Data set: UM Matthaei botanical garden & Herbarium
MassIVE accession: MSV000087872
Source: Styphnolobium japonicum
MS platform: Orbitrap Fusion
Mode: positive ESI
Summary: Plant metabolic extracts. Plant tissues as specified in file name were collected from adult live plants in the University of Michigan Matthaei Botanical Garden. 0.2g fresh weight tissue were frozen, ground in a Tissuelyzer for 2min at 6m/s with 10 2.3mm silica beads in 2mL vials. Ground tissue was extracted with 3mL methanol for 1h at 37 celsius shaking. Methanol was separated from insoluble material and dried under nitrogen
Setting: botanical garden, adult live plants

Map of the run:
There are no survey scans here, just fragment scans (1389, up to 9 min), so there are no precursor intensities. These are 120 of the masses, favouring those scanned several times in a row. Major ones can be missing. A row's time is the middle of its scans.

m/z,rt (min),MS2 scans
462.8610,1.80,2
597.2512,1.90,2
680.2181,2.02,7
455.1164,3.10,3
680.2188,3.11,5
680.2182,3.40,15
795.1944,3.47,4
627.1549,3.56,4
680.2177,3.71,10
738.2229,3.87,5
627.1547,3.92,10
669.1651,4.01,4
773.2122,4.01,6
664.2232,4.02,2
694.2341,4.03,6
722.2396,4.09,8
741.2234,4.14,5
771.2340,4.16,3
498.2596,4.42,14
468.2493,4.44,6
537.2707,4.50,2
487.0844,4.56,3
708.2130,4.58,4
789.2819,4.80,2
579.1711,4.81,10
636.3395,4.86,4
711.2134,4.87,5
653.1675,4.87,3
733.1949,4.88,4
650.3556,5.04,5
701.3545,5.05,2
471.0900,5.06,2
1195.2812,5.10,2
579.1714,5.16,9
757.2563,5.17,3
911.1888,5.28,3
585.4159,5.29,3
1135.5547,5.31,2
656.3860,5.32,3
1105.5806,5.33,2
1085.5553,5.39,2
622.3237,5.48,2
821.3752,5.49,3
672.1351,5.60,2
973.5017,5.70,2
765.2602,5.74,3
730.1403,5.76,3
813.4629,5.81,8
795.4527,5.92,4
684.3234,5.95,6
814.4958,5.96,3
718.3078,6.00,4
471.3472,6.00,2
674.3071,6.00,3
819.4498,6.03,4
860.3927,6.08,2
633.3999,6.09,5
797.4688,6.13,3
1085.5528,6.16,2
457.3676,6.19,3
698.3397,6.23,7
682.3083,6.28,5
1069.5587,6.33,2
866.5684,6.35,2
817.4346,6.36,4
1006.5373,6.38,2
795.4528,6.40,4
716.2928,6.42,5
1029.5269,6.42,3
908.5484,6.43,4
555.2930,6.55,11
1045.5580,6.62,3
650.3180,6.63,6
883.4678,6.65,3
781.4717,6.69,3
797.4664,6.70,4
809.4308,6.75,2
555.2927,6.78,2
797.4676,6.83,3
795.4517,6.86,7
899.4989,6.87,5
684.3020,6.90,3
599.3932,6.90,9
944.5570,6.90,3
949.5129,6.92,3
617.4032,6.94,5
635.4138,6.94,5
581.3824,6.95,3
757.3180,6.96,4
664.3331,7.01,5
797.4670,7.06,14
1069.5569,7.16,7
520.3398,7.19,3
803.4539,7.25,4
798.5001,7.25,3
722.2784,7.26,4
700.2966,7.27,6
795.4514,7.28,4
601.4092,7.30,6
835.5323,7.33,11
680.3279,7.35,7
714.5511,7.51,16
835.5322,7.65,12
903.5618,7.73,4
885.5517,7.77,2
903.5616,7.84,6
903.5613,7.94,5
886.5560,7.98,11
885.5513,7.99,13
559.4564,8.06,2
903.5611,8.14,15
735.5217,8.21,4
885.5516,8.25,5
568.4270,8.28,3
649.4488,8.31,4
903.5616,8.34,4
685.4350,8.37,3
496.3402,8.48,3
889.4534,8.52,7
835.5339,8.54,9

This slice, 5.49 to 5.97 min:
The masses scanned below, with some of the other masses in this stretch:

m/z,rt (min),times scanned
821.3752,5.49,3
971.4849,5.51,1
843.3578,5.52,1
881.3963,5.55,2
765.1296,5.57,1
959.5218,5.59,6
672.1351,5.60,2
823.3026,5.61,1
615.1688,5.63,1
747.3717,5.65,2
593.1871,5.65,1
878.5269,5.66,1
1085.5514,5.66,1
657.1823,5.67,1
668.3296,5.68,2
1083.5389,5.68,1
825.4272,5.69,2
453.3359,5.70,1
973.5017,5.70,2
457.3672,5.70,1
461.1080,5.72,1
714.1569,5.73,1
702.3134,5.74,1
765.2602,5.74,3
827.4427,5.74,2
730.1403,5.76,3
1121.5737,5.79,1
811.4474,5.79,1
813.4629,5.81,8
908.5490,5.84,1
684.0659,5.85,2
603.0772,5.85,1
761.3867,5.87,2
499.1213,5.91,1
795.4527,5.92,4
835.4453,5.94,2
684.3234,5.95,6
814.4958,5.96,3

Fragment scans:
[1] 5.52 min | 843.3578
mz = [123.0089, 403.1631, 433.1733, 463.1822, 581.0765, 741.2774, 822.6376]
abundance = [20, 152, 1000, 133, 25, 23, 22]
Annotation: Best ion formula, uncertain: C46H52N4NaO10+. (p = 0.78)

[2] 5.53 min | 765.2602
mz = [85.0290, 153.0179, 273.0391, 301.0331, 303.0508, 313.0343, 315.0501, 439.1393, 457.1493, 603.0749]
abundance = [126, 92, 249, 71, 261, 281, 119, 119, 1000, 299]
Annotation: C36H45O18+; most likely C36H44O18 as [M+H]+. No structure assigned. (p = 0.71).
Peak formulas, by exact mass: m/z 457.1493 C24H25O9+; m/z 439.1393 C24H23O8+; m/z 315.0501 C16H11O7+; m/z 313.0343 C16H9O7+; m/z 303.0508 C15H11O7+; m/z 273.0391 C14H9O6+; m/z 153.0179 C7H5O4+; m/z 85.0290 C4H5O2+

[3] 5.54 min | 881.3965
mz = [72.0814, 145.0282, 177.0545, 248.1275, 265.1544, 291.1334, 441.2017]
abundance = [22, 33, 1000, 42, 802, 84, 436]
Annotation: Composition C48H57N4O12+; not identified further. (p = 0.97).
Peak formulas, by exact mass: m/z 441.2017 C24H29N2O6+; m/z 291.1334 C15H19N2O4+; m/z 265.1544 C14H21N2O3+; m/z 177.0545 C10H9O3+

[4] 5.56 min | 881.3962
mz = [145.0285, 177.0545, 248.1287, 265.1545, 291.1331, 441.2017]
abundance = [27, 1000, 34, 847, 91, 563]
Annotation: Composition C48H57N4O12+; not identified further. (p = 0.97). Class: Cinnamic acids and derivatives.
Peak formulas, by exact mass: m/z 441.2017 C24H29N2O6+; m/z 265.1545 C14H21N2O3+; m/z 177.0545 C10H9O3+

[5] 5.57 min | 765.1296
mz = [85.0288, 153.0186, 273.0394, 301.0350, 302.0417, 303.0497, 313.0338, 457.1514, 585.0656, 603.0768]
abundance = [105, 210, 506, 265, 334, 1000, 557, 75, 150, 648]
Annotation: C36H29O19+; most likely C36H28O19 as [M+H]+. No structure assigned. (p = 0.97).
Peak formulas, by exact mass: m/z 603.0768 C30H19O14+; m/z 585.0656 C30H17O13+; m/z 313.0338 C16H9O7+; m/z 303.0497 C15H11O7+; m/z 302.0417 C15H10O7+•; m/z 301.0350 C15H9O7+; m/z 273.0394 C14H9O6+; m/z 153.0186 C7H5O4+; m/z 85.0288 C4H5O2+
Structure candidates for C36H28O19 [M+H]+, most likely first: O=C1c2c(O)cc(O)cc2OC2(c3ccc(OC4OC(CO)C(O)C(O)C4O)c(O)c3)Oc3ccc(-c4oc5cc(O)cc(O)c5c(=O)c4O)cc3OC12O 6%; O=C1c2c(O)cc(O)cc2OC2(c3ccc(O)c(O)c3)OC12c1c(O)cc(O)c2c(=O)c(O)c(-c3ccc(OC4OC(CO)C(O)C(O)C4O)c(O)c3)oc12 5%; O=C1c2c(O)cc(O)cc2OC2(c3ccc(O)c(O)c3)Oc3ccc(-c4oc5cc(O)cc(O)c5c(=O)c4OC4OC(CO)C(O)C(O)C4O)cc3OC12O (in silico) 3%; not listed 86%

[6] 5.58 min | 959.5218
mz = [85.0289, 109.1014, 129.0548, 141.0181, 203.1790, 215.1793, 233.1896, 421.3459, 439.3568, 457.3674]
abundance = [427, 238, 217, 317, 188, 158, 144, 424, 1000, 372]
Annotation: C48H79O19+; most likely C48H78O19 as [M+H]+. No structure assigned. (p = 0.99).
Peak formulas, by exact mass: m/z 457.3674 C30H49O3+; m/z 439.3568 C30H47O2+; m/z 421.3459 C30H45O+; m/z 233.1896 C16H25O+; m/z 215.1793 C16H23+; m/z 203.1790 C15H23+; m/z 141.0181 C6H5O4+; m/z 129.0548 C6H9O3+; m/z 109.1014 C8H13+; m/z 85.0289 C4H5O2+
Structure candidates for C48H78O19 [M+H]+, most likely first: CC1OC(OC2C(OC3C(OC4CCC5(C)C(CCC6(C)C5CC=C5C7CC(C)(CO)CC(O)C7(C)CCC56C)C4(C)CO)OC(C(=O)O)C(O)C3O)OC(CO)C(O)C2O)C(O)C(O)C1O 20%; soyasaponin A3, CC1OC(OC2C(OC3C(OC4CCC5(C)C(CCC6(C)C5CC=C5C7CC(C)(C)C(O)C(O)C7(C)CCC56C)C4(C)CO)OC(C(=O)O)C(O)C3O)OC(CO)C(O)C2O)C(O)C(O)C1O 10%; not listed 70%

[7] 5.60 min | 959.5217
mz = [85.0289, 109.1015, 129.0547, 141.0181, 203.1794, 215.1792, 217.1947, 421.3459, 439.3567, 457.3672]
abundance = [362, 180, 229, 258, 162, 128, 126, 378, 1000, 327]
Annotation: C48H79O19+; most likely C48H78O19 as [M+H]+. No structure assigned. (p = 0.99).
Peak formulas, by exact mass: m/z 457.3672 C30H49O3+; m/z 439.3567 C30H47O2+; m/z 421.3459 C30H45O+; m/z 217.1947 C16H25+; m/z 215.1792 C16H23+; m/z 203.1794 C15H23+; m/z 141.0181 C6H5O4+; m/z 129.0547 C6H9O3+; m/z 109.1015 C8H13+; m/z 85.0289 C4H5O2+
Structure candidates for C48H78O19 [M+H]+, most likely first: CC1OC(OC2C(OC3C(OC4CCC5(C)C(CCC6(C)C5CC=C5C7CC(C)(CO)CC(O)C7(C)CCC56C)C4(C)CO)OC(C(=O)O)C(O)C3O)OC(CO)C(O)C2O)C(O)C(O)C1O 20%; soyasaponin A3, CC1OC(OC2C(OC3C(OC4CCC5(C)C(CCC6(C)C5CC=C5C7CC(C)(C)C(O)C(O)C7(C)CCC56C)C4(C)CO)OC(C(=O)O)C(O)C3O)OC(CO)C(O)C2O)C(O)C(O)C1O 10%; not listed 70%

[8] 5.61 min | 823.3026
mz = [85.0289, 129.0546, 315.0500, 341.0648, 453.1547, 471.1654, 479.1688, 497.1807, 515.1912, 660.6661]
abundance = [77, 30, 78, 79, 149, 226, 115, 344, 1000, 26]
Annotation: Best ion formula, uncertain: C39H51O19+. (p = 0.53).
Peak formulas, by exact mass: m/z 515.1912 C27H31O10+; m/z 497.1807 C27H29O9+; m/z 471.1654 C25H27O9+; m/z 453.1547 C25H25O8+; m/z 315.0500 C16H11O7+; m/z 85.0289 C4H5O2+
Structure candidates for C39H50O19 [M+H]+, most likely first: CC(C)=CCc1c(OC2CC(CO)C(O)C(O)C2O)cc(O)c2c(=O)c(OC3OC(C)C(O)C(O)C3OC3OC(CO)C(O)C(O)C3O)c(-c3ccc(O)cc3)oc12 14%; not listed 86%

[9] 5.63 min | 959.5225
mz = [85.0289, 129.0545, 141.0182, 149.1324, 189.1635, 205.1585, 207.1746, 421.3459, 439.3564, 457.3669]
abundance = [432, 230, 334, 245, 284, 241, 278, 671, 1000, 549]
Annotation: C48H79O19+; most likely C48H78O19 as [M+H]+. No structure assigned. (p = 0.99).
Peak formulas, by exact mass: m/z 457.3669 C30H49O3+; m/z 439.3564 C30H47O2+; m/z 421.3459 C30H45O+; m/z 207.1746 C14H23O+; m/z 205.1585 C14H21O+; m/z 189.1635 C14H21+; m/z 149.1324 C11H17+; m/z 141.0182 C6H5O4+; m/z 129.0545 C6H9O3+; m/z 85.0289 C4H5O2+
Structure candidates for C48H78O19 [M+H]+, most likely first: CC1OC(OC2C(OC3C(OC4CCC5(C)C(CCC6(C)C5CC=C5C7CC(C)(CO)CC(O)C7(C)CCC56C)C4(C)CO)OC(C(=O)O)C(O)C3O)OC(CO)C(O)C2O)C(O)C(O)C1O 20%; soyasaponin A3, CC1OC(OC2C(OC3C(OC4CCC5(C)C(CCC6(C)C5CC=C5C7CC(C)(C)C(O)C(O)C7(C)CCC56C)C4(C)CO)OC(C(=O)O)C(O)C3O)OC(CO)C(O)C2O)C(O)C(O)C1O 10%; not listed 70%

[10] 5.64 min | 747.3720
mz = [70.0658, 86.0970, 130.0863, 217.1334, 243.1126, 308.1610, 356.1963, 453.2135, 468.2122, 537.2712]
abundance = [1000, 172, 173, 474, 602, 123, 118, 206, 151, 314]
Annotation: Small ions: 130.0863 C6H12NO2+, 86.0970 C5H12N+, 70.0658 C4H8N+. Possible markers: 86.0970 (leucine or isoleucine immonium), 70.0658 (proline immonium). No confident formula. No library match.

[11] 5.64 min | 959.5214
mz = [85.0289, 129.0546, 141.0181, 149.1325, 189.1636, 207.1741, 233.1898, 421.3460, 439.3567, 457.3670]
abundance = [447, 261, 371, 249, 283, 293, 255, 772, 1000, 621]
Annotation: C48H79O19+; most likely C48H78O19 as [M+H]+. No structure assigned. (p = 0.99).
Peak formulas, by exact mass: m/z 457.3670 C30H49O3+; m/z 439.3567 C30H47O2+; m/z 421.3460 C30H45O+; m/z 233.1898 C16H25O+; m/z 207.1741 C14H23O+; m/z 189.1636 C14H21+; m/z 149.1325 C11H17+; m/z 141.0181 C6H5O4+; m/z 129.0546 C6H9O3+; m/z 85.0289 C4H5O2+
Structure candidates for C48H78O19 [M+H]+, most likely first: CC1OC(OC2C(OC3C(OC4CCC5(C)C(CCC6(C)C5CC=C5C7CC(C)(CO)CC(O)C7(C)CCC56C)C4(C)CO)OC(C(=O)O)C(O)C3O)OC(CO)C(O)C2O)C(O)C(O)C1O 20%; soyasaponin A3, CC1OC(OC2C(OC3C(OC4CCC5(C)C(CCC6(C)C5CC=C5C7CC(C)(C)C(O)C(O)C7(C)CCC56C)C4(C)CO)OC(C(=O)O)C(O)C3O)OC(CO)C(O)C2O)C(O)C(O)C1O 10%; not listed 70%

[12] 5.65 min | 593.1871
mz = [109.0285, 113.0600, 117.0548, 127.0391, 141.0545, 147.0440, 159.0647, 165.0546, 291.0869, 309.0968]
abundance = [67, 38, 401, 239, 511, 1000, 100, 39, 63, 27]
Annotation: Best ion formula, uncertain: C28H33O14+. (p = 0.84).
Peak formulas, by exact mass: m/z 291.0869 C15H15O6+; m/z 159.0647 C7H11O4+; m/z 147.0440 C9H7O2+; m/z 141.0545 C7H9O3+; m/z 127.0391 C6H7O3+; m/z 117.0548 C5H9O3+; m/z 109.0285 C6H5O2+

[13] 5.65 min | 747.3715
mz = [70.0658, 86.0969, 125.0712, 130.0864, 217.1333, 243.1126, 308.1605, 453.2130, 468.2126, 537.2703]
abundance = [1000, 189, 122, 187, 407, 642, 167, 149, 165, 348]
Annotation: Small ions: 130.0864 C6H12NO2+, 125.0712 C6H9N2O+, 86.0969 C5H12N+, 70.0658 C4H8N+. Possible markers: 86.0969 (leucine or isoleucine immonium), 70.0658 (proline immonium). No confident formula. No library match.

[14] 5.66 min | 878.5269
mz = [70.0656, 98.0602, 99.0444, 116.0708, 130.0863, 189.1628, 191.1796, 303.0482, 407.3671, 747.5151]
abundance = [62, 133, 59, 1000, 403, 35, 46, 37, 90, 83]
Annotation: Small ions: 130.0863 C6H12NO2+, 116.0708 C5H10NO2+, 99.0444 C5H7O2+, 98.0602 C5H8NO+, 70.0656 C4H8N+. No confident formula. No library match.

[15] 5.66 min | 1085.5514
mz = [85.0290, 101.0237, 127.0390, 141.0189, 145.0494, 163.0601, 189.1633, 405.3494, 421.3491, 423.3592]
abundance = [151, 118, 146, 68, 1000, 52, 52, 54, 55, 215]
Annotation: C54H85O22+; most likely C54H84O22 as [M+H]+. No structure assigned. (p = 0.74).
Peak formulas, by exact mass: m/z 421.3491 C30H45O+; m/z 189.1633 C14H21+; m/z 163.0601 C6H11O5+; m/z 145.0494 C6H9O4+; m/z 141.0189 C6H5O4+; m/z 127.0390 C6H7O3+; m/z 101.0237 C4H5O3+; m/z 85.0290 C4H5O2+

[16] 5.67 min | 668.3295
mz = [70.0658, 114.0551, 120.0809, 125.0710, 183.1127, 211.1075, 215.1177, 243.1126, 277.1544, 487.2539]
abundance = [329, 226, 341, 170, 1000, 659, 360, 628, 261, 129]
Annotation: Small ions: 125.0710 C6H9N2O+, 120.0809 C8H10N+, 114.0551 C5H8NO2+, 70.0658 C4H8N+. Possible markers: 120.0809 (phenylalanine immonium), 70.0658 (proline immonium). No confident formula. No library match.

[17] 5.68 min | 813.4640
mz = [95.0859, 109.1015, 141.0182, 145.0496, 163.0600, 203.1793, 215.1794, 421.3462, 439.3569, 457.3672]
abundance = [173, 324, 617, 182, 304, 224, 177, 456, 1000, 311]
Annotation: Tentatively Kudzusaponin SA1, CC1(C)CC2C3=CCC4C5(C)CCC(OC6OC(C(=O)O)C(O)C(O)C6OC6OC(CO)C(O)C(O)C6O)C(C)(CO)C5CCC4(C)C3(C)CCC2(C)C(O)C1O or a related isomer (C42H68O15, [M+H]+). (p = 0.52).
Peak formulas, by exact mass: m/z 457.3672 C30H49O3+; m/z 439.3569 C30H47O2+; m/z 421.3462 C30H45O+; m/z 215.1794 C16H23+; m/z 203.1793 C15H23+; m/z 163.0600 C6H11O5+; m/z 145.0496 C6H9O4+; m/z 141.0182 C6H5O4+; m/z 109.1015 C8H13+; m/z 95.0859 C7H11+
Structure candidates for C42H68O15 [M+H]+, most likely first: Kudzusaponin SA1, CC1(C)CC2C3=CCC4C5(C)CCC(OC6OC(C(=O)O)C(O)C(O)C6OC6OC(CO)C(O)C(O)C6O)C(C)(CO)C5CCC4(C)C3(C)CCC2(C)C(O)C1O 16%; not listed 84%

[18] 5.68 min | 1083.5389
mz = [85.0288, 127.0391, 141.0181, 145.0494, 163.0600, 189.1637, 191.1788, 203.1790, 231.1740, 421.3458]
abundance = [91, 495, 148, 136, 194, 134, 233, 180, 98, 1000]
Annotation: Best ion formula, uncertain: C54H83O22+. A better scan would help confirm this. (p = 0.77).
Peak formulas, by exact mass: m/z 421.3458 C30H45O+; m/z 231.1740 C16H23O+; m/z 203.1790 C15H23+; m/z 189.1637 C14H21+; m/z 163.0600 C6H11O5+; m/z 145.0494 C6H9O4+; m/z 141.0181 C6H5O4+; m/z 127.0391 C6H7O3+; m/z 85.0288 C4H5O2+

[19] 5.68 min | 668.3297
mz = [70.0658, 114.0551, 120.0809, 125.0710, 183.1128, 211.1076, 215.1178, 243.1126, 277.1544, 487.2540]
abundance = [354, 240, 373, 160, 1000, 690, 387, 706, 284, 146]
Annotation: Small ions: 125.0710 C6H9N2O+, 120.0809 C8H10N+, 114.0551 C5H8NO2+, 70.0658 C4H8N+. Possible markers: 120.0809 (phenylalanine immonium), 70.0658 (proline immonium). No confident formula. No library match.

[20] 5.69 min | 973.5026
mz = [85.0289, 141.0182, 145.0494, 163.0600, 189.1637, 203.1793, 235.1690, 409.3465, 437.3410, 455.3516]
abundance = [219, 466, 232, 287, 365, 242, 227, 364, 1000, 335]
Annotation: Tentatively CC1(C)CCC2(C(=O)OC3OC(CO)C(O)C(O)C3O)CCC3(C)C(=CCC4C5(C)CCC(OC6OC(CO)C(O)C(OC7OC(C(=O)O)C(O)C(O)C7O)C6O)C(C)(CO)C5CCC43C)C2C1 or a related isomer (C48H76O20, [M+H]+). (p = 0.52).
Peak formulas, by exact mass: m/z 455.3516 C30H47O3+; m/z 437.3410 C30H45O2+; m/z 409.3465 C29H45O+; m/z 235.1690 C15H23O2+; m/z 203.1793 C15H23+; m/z 189.1637 C14H21+; m/z 163.0600 C6H11O5+; m/z 145.0494 C6H9O4+; m/z 141.0182 C6H5O4+; m/z 85.0289 C4H5O2+

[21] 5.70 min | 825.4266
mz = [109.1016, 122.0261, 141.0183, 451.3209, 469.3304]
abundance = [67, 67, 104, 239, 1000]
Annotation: C42H65O16+; most likely C42H64O16 as [M+H]+. No structure assigned. (p = 0.79).
Peak formulas, by exact mass: m/z 469.3304 C30H45O4+; m/z 451.3209 C30H43O3+; m/z 141.0183 C6H5O4+; m/z 109.1016 C8H13+
Structure candidates for C42H64O16 [M+H]+, most likely first: CC12CCC3(C)C(=CC(=O)C4C5(C)CCC(OC6OC(C(=O)O)C(O)C(O)C6OC6OC(CO)C(O)C(O)C6O)C(C)(C)C5CCC43C)C1CC(C)(C(=O)O)C(O)C2 28%; not listed 72%

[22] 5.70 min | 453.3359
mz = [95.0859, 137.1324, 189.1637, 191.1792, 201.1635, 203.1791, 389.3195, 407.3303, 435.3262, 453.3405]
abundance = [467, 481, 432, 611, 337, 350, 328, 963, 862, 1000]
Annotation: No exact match. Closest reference: Ursolic acid, CC1CCC2(C(=O)O)CCC3(C)C(=CCC4C5(C)CCC(O)C(C)(C)C5CCC43C)C2C1C ([M+H]+ 457.3676), shifted by -4.0313 (-H4). 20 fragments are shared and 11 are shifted. So [M+H]+ of C30H44O3. Treat the relationship as a lead only.
Peak formulas, by exact mass: m/z 453.3405 C30H45O3+ (precursor); m/z 435.3262 C30H43O2+ (H2O lost); m/z 407.3303 C29H43O+ (CH2O2 lost); m/z 203.1791 C15H23+; m/z 201.1635 C15H21+; m/z 191.1792 C14H23+; m/z 189.1637 C14H21+; m/z 137.1324 C10H17+; m/z 95.0859 C7H11+

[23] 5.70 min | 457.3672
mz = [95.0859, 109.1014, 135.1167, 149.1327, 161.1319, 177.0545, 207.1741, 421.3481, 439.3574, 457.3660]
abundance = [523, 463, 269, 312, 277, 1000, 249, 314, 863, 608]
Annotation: Composition C30H49O3+; not identified further. (p = 1.00).
Peak formulas, by exact mass: m/z 457.3660 C30H49O3+ (precursor); m/z 439.3574 C30H47O2+ (H2O lost); m/z 421.3481 C30H45O+ (2 H2O lost); m/z 207.1741 C14H23O+; m/z 177.0545 C10H9O3+; m/z 161.1319 C12H17+; m/z 149.1327 C11H17+; m/z 135.1167 C10H15+; m/z 109.1014 C8H13+; m/z 95.0859 C7H11+

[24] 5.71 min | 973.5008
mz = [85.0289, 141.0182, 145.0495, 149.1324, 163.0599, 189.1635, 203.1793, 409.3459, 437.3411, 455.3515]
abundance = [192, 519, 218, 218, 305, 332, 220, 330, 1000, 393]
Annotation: Tentatively CC1(C)CCC2(C(=O)OC3OC(CO)C(O)C(O)C3O)CCC3(C)C(=CCC4C5(C)CCC(OC6OC(CO)C(O)C(OC7OC(C(=O)O)C(O)C(O)C7O)C6O)C(C)(CO)C5CCC43C)C2C1 or a related isomer (C48H76O20, [M+H]+). (p = 0.52).
Peak formulas, by exact mass: m/z 455.3515 C30H47O3+; m/z 437.3411 C30H45O2+; m/z 409.3459 C29H45O+; m/z 203.1793 C15H23+; m/z 189.1635 C14H21+; m/z 163.0599 C6H11O5+; m/z 149.1324 C11H17+; m/z 145.0495 C6H9O4+; m/z 141.0182 C6H5O4+; m/z 85.0289 C4H5O2+

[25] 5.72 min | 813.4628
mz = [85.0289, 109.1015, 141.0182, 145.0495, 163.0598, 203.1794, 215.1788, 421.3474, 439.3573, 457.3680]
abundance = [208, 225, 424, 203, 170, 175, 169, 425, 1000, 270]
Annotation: Tentatively Kudzusaponin SA1, CC1(C)CC2C3=CCC4C5(C)CCC(OC6OC(C(=O)O)C(O)C(O)C6OC6OC(CO)C(O)C(O)C6O)C(C)(CO)C5CCC4(C)C3(C)CCC2(C)C(O)C1O or a related isomer (C42H68O15, [M+H]+). (p = 0.52).
Peak formulas, by exact mass: m/z 457.3680 C30H49O3+; m/z 439.3573 C30H47O2+; m/z 421.3474 C30H45O+; m/z 203.1794 C15H23+; m/z 163.0598 C6H11O5+; m/z 145.0495 C6H9O4+; m/z 141.0182 C6H5O4+; m/z 109.1015 C8H13+; m/z 85.0289 C4H5O2+
Structure candidates for C42H68O15 [M+H]+, most likely first: Kudzusaponin SA1, CC1(C)CC2C3=CCC4C5(C)CCC(OC6OC(C(=O)O)C(O)C(O)C6OC6OC(CO)C(O)C(O)C6O)C(C)(CO)C5CCC4(C)C3(C)CCC2(C)C(O)C1O 16%; not listed 84%

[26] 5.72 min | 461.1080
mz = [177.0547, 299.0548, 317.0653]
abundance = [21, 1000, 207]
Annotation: Composition C22H21O11+; not identified further. (p = 0.96).
Peak formulas, by exact mass: m/z 317.0653 C16H13O7+; m/z 299.0548 C16H11O6+

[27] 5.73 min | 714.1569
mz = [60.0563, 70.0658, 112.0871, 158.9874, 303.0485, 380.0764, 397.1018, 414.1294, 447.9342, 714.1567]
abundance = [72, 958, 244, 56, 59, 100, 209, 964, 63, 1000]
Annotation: Small ions: 112.0871 C5H10N3+, 70.0658 C4H8N+. Possible markers: 70.0658 (proline immonium). No confident formula. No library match.

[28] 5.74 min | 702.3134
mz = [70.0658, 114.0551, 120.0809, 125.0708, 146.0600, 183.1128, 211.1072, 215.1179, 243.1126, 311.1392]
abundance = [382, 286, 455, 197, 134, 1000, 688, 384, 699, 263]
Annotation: Small ions: 120.0809 C8H10N+, 114.0551 C5H8NO2+, 70.0658 C4H8N+. Possible markers: 120.0809 (phenylalanine immonium), 70.0658 (proline immonium). No confident formula. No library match.

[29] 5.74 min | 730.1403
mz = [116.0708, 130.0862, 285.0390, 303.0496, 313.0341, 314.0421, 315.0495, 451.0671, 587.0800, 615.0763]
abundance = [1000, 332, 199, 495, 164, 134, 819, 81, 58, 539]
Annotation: Small ions: 130.0862 C6H12NO2+, 116.0708 C5H10NO2+. No confident formula. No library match.

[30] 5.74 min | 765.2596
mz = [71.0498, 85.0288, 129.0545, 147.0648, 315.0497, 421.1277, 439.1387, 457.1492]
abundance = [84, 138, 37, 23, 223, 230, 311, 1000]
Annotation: Best ion formula, uncertain: C36H45O18+. (p = 0.51).
Peak formulas, by exact mass: m/z 457.1492 C24H25O9+; m/z 439.1387 C24H23O8+; m/z 421.1277 C24H21O7+; m/z 315.0497 C16H11O7+; m/z 85.0288 C4H5O2+; m/z 71.0498 C4H7O+

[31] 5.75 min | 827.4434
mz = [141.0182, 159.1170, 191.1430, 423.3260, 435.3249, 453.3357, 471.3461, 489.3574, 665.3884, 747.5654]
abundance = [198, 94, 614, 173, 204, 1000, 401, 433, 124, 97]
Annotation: C42H67O16+; most likely C42H66O16 as [M+H]+. No structure assigned. (p = 0.79).
Peak formulas, by exact mass: m/z 665.3884 C36H57O11+; m/z 489.3574 C30H49O5+; m/z 471.3461 C30H47O4+; m/z 453.3357 C30H45O3+; m/z 423.3260 C29H43O2+; m/z 191.1430 C13H19O+; m/z 159.1170 C12H15+; m/z 141.0182 C6H5O4+

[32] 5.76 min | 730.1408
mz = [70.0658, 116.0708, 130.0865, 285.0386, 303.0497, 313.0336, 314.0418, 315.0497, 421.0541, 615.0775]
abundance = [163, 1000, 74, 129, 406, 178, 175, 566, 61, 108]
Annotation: Small ions: 130.0865 C6H12NO2+, 116.0708 C5H10NO2+, 70.0658 C4H8N+. Possible markers: 70.0658 (proline immonium). No confident formula. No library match.

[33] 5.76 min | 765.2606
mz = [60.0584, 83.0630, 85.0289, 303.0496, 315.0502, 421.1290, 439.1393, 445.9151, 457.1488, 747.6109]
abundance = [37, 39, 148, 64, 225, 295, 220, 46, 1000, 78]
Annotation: Best ion formula, uncertain: C36H45O18+. (p = 0.51).
Peak formulas, by exact mass: m/z 457.1488 C24H25O9+; m/z 439.1393 C24H23O8+; m/z 421.1290 C24H21O7+; m/z 315.0502 C16H11O7+; m/z 303.0496 C15H11O7+; m/z 85.0289 C4H5O2+

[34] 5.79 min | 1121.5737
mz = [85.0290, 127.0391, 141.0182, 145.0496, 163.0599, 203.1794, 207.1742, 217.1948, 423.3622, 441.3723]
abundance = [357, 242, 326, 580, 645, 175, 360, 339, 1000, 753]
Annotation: C54H89O24+; most likely C54H88O24 as [M+H]+. No structure assigned. (p = 0.85).
Peak formulas, by exact mass: m/z 441.3723 C30H49O2+; m/z 423.3622 C30H47O+; m/z 217.1948 C16H25+; m/z 207.1742 C14H23O+; m/z 203.1794 C15H23+; m/z 163.0599 C6H11O5+; m/z 145.0496 C6H9O4+; m/z 141.0182 C6H5O4+; m/z 127.0391 C6H7O3+; m/z 85.0290 C4H5O2+

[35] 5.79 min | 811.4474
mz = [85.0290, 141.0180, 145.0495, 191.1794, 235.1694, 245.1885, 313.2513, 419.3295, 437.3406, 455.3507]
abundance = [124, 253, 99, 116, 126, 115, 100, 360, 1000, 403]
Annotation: C42H67O15+; most likely C42H66O15 as [M+H]+. No structure assigned. (p = 0.75).
Peak formulas, by exact mass: m/z 437.3406 C30H45O2+; m/z 235.1694 C15H23O2+; m/z 191.1794 C14H23+; m/z 145.0495 C6H9O4+; m/z 141.0180 C6H5O4+; m/z 85.0290 C4H5O2+

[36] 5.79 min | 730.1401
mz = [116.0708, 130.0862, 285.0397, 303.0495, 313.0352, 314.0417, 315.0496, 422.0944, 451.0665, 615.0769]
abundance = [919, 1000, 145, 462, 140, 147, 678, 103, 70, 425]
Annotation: Small ions: 130.0862 C6H12NO2+, 116.0708 C5H10NO2+. Candidate ion formulas, none certain: C36H28NO16+, score 0.27. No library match.

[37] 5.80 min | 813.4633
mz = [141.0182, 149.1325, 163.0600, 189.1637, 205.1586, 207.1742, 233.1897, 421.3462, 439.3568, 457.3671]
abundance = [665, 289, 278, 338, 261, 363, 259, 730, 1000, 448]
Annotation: Tentatively Kudzusaponin SA1, CC1(C)CC2C3=CCC4C5(C)CCC(OC6OC(C(=O)O)C(O)C(O)C6OC6OC(CO)C(O)C(O)C6O)C(C)(CO)C5CCC4(C)C3(C)CCC2(C)C(O)C1O or a related isomer (C42H68O15, [M+H]+). (p = 0.52).
Peak formulas, by exact mass: m/z 457.3671 C30H49O3+; m/z 439.3568 C30H47O2+; m/z 421.3462 C30H45O+; m/z 233.1897 C16H25O+; m/z 207.1742 C14H23O+; m/z 205.1586 C14H21O+; m/z 189.1637 C14H21+; m/z 163.0600 C6H11O5+; m/z 149.1325 C11H17+; m/z 141.0182 C6H5O4+
Structure candidates for C42H68O15 [M+H]+, most likely first: Kudzusaponin SA1, CC1(C)CC2C3=CCC4C5(C)CCC(OC6OC(C(=O)O)C(O)C(O)C6OC6OC(CO)C(O)C(O)C6O)C(C)(CO)C5CCC4(C)C3(C)CCC2(C)C(O)C1O 16%; not listed 84%

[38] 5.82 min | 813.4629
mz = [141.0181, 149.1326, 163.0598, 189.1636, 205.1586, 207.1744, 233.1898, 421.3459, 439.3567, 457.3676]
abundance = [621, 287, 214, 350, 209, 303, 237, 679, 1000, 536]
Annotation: Tentatively Kudzusaponin SA1, CC1(C)CC2C3=CCC4C5(C)CCC(OC6OC(C(=O)O)C(O)C(O)C6OC6OC(CO)C(O)C(O)C6O)C(C)(CO)C5CCC4(C)C3(C)CCC2(C)C(O)C1O or a related isomer (C42H68O15, [M+H]+). (p = 0.52).
Peak formulas, by exact mass: m/z 457.3676 C30H49O3+; m/z 439.3567 C30H47O2+; m/z 421.3459 C30H45O+; m/z 233.1898 C16H25O+; m/z 207.1744 C14H23O+; m/z 205.1586 C14H21O+; m/z 189.1636 C14H21+; m/z 163.0598 C6H11O5+; m/z 149.1326 C11H17+; m/z 141.0181 C6H5O4+
Structure candidates for C42H68O15 [M+H]+, most likely first: Kudzusaponin SA1, CC1(C)CC2C3=CCC4C5(C)CCC(OC6OC(C(=O)O)C(O)C(O)C6OC6OC(CO)C(O)C(O)C6O)C(C)(CO)C5CCC4(C)C3(C)CCC2(C)C(O)C1O 16%; not listed 84%

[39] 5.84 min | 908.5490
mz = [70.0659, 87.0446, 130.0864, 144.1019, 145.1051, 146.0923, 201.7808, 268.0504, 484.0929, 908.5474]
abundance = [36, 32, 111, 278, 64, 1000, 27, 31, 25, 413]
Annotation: Small ions: 146.0923 C5H12N3O2+, 130.0864 C6H12NO2+. No confident formula. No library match.

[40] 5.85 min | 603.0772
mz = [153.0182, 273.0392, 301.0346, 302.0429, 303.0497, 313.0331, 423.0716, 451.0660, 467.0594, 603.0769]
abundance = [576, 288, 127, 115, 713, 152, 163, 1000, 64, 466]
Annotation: Best ion formula, uncertain: C30H19O14+. (p = 0.65).
Peak formulas, by exact mass: m/z 603.0769 C30H19O14+ (precursor); m/z 451.0660 C23H15O10+; m/z 423.0716 C22H15O9+; m/z 303.0497 C15H11O7+; m/z 302.0429 C15H10O7+•; m/z 301.0346 C15H9O7+; m/z 273.0392 C14H9O6+; m/z 153.0182 C7H5O4+

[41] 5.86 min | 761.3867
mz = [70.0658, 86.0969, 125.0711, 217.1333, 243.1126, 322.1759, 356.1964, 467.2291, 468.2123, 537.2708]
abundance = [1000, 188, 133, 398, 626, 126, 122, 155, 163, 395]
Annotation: C40H53N6O9+; most likely C40H52N6O9 as [M+H]+. No structure assigned. (p = 0.71).
Peak formulas, by exact mass: m/z 537.2708 C29H37N4O6+; m/z 243.1126 C14H15N2O2+; m/z 217.1333 C13H17N2O+; m/z 125.0711 C6H9N2O+; m/z 86.0969 C5H12N+; m/z 70.0658 C4H8N+

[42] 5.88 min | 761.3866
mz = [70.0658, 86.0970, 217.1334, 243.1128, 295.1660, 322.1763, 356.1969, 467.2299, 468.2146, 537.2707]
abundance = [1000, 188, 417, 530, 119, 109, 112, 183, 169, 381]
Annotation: C40H53N6O9+; most likely C40H52N6O9 as [M+H]+. No structure assigned. (p = 0.71).
Peak formulas, by exact mass: m/z 537.2707 C29H37N4O6+; m/z 468.2146 C25H30N3O6+; m/z 356.1969 C20H26N3O3+; m/z 322.1763 C16H24N3O4+; m/z 243.1128 C14H15N2O2+; m/z 217.1334 C13H17N2O+; m/z 86.0970 C5H12N+; m/z 70.0658 C4H8N+

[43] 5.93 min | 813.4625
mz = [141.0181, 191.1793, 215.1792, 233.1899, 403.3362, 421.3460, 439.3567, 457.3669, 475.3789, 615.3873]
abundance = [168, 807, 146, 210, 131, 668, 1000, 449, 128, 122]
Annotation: Tentatively Kudzusaponin SA1, CC1(C)CC2C3=CCC4C5(C)CCC(OC6OC(C(=O)O)C(O)C(O)C6OC6OC(CO)C(O)C(O)C6O)C(C)(CO)C5CCC4(C)C3(C)CCC2(C)C(O)C1O or a related isomer (C42H68O15, [M+H]+). (p = 0.52).
Peak formulas, by exact mass: m/z 475.3789 C30H51O4+; m/z 457.3669 C30H49O3+; m/z 439.3567 C30H47O2+; m/z 421.3460 C30H45O+; m/z 403.3362 C30H43+; m/z 233.1899 C16H25O+; m/z 215.1792 C16H23+; m/z 191.1793 C14H23+; m/z 141.0181 C6H5O4+
Structure candidates for C42H68O15 [M+H]+, most likely first: Kudzusaponin SA1, CC1(C)CC2C3=CCC4C5(C)CCC(OC6OC(C(=O)O)C(O)C(O)C6OC6OC(CO)C(O)C(O)C6O)C(C)(CO)C5CCC4(C)C3(C)CCC2(C)C(O)C1O 16%; not listed 84%

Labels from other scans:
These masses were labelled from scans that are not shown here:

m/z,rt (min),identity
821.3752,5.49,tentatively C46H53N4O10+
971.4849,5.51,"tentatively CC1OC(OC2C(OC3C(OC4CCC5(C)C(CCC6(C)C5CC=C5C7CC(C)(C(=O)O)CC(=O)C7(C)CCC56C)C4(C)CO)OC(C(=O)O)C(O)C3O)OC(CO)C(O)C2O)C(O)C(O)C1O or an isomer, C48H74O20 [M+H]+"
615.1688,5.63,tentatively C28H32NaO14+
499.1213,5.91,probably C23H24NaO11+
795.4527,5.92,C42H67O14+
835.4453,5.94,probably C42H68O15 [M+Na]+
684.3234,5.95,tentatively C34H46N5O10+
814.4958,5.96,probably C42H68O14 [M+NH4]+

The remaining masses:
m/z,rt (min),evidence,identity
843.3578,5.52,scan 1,tentatively C46H52N4NaO10+
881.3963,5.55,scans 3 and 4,C48H57N4O12+
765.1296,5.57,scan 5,probably C36H28O19 [M+H]+
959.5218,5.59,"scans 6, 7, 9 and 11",probably C48H78O19 [M+H]+
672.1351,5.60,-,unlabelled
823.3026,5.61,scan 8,tentatively C39H51O19+
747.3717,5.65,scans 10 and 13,unlabelled
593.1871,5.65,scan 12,tentatively C28H33O14+
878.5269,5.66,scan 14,unlabelled
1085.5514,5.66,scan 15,probably C54H84O22 [M+H]+
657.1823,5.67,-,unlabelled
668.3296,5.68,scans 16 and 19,unlabelled
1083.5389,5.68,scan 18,tentatively C54H83O22+
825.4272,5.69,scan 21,probably C42H64O16 [M+H]+
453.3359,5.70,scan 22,probably C30H44O3 [M+H]+
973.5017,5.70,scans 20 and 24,"tentatively CC1(C)CCC2(C(=O)OC3OC(CO)C(O)C(O)C3O)CCC3(C)C(=CCC4C5(C)CCC(OC6OC(CO)C(O)C(OC7OC(C(=O)O)C(O)C(O)C7O)C6O)C(C)(CO)C5CCC43C)C2C1 or an isomer, C48H76O20 [M+H]+"
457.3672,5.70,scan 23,C30H49O3+
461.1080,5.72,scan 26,C22H21O11+
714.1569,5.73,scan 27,unlabelled
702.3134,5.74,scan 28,unlabelled
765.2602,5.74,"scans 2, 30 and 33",probably C36H44O18 [M+H]+
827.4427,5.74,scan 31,probably C42H66O16 [M+H]+
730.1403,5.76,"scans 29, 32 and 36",unlabelled
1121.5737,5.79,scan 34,probably C54H88O24 [M+H]+
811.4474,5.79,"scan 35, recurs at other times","probably C42H66O15 [M+H]+ (perhaps background, or a peak's tail)"
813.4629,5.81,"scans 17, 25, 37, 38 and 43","tentatively Kudzusaponin SA1 or an isomer, C42H68O15 [M+H]+"
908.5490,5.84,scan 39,unlabelled
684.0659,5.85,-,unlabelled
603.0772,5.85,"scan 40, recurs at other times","tentatively C30H19O14+ (perhaps background, or a peak's tail)"
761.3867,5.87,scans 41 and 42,probably C40H52N6O9 [M+H]+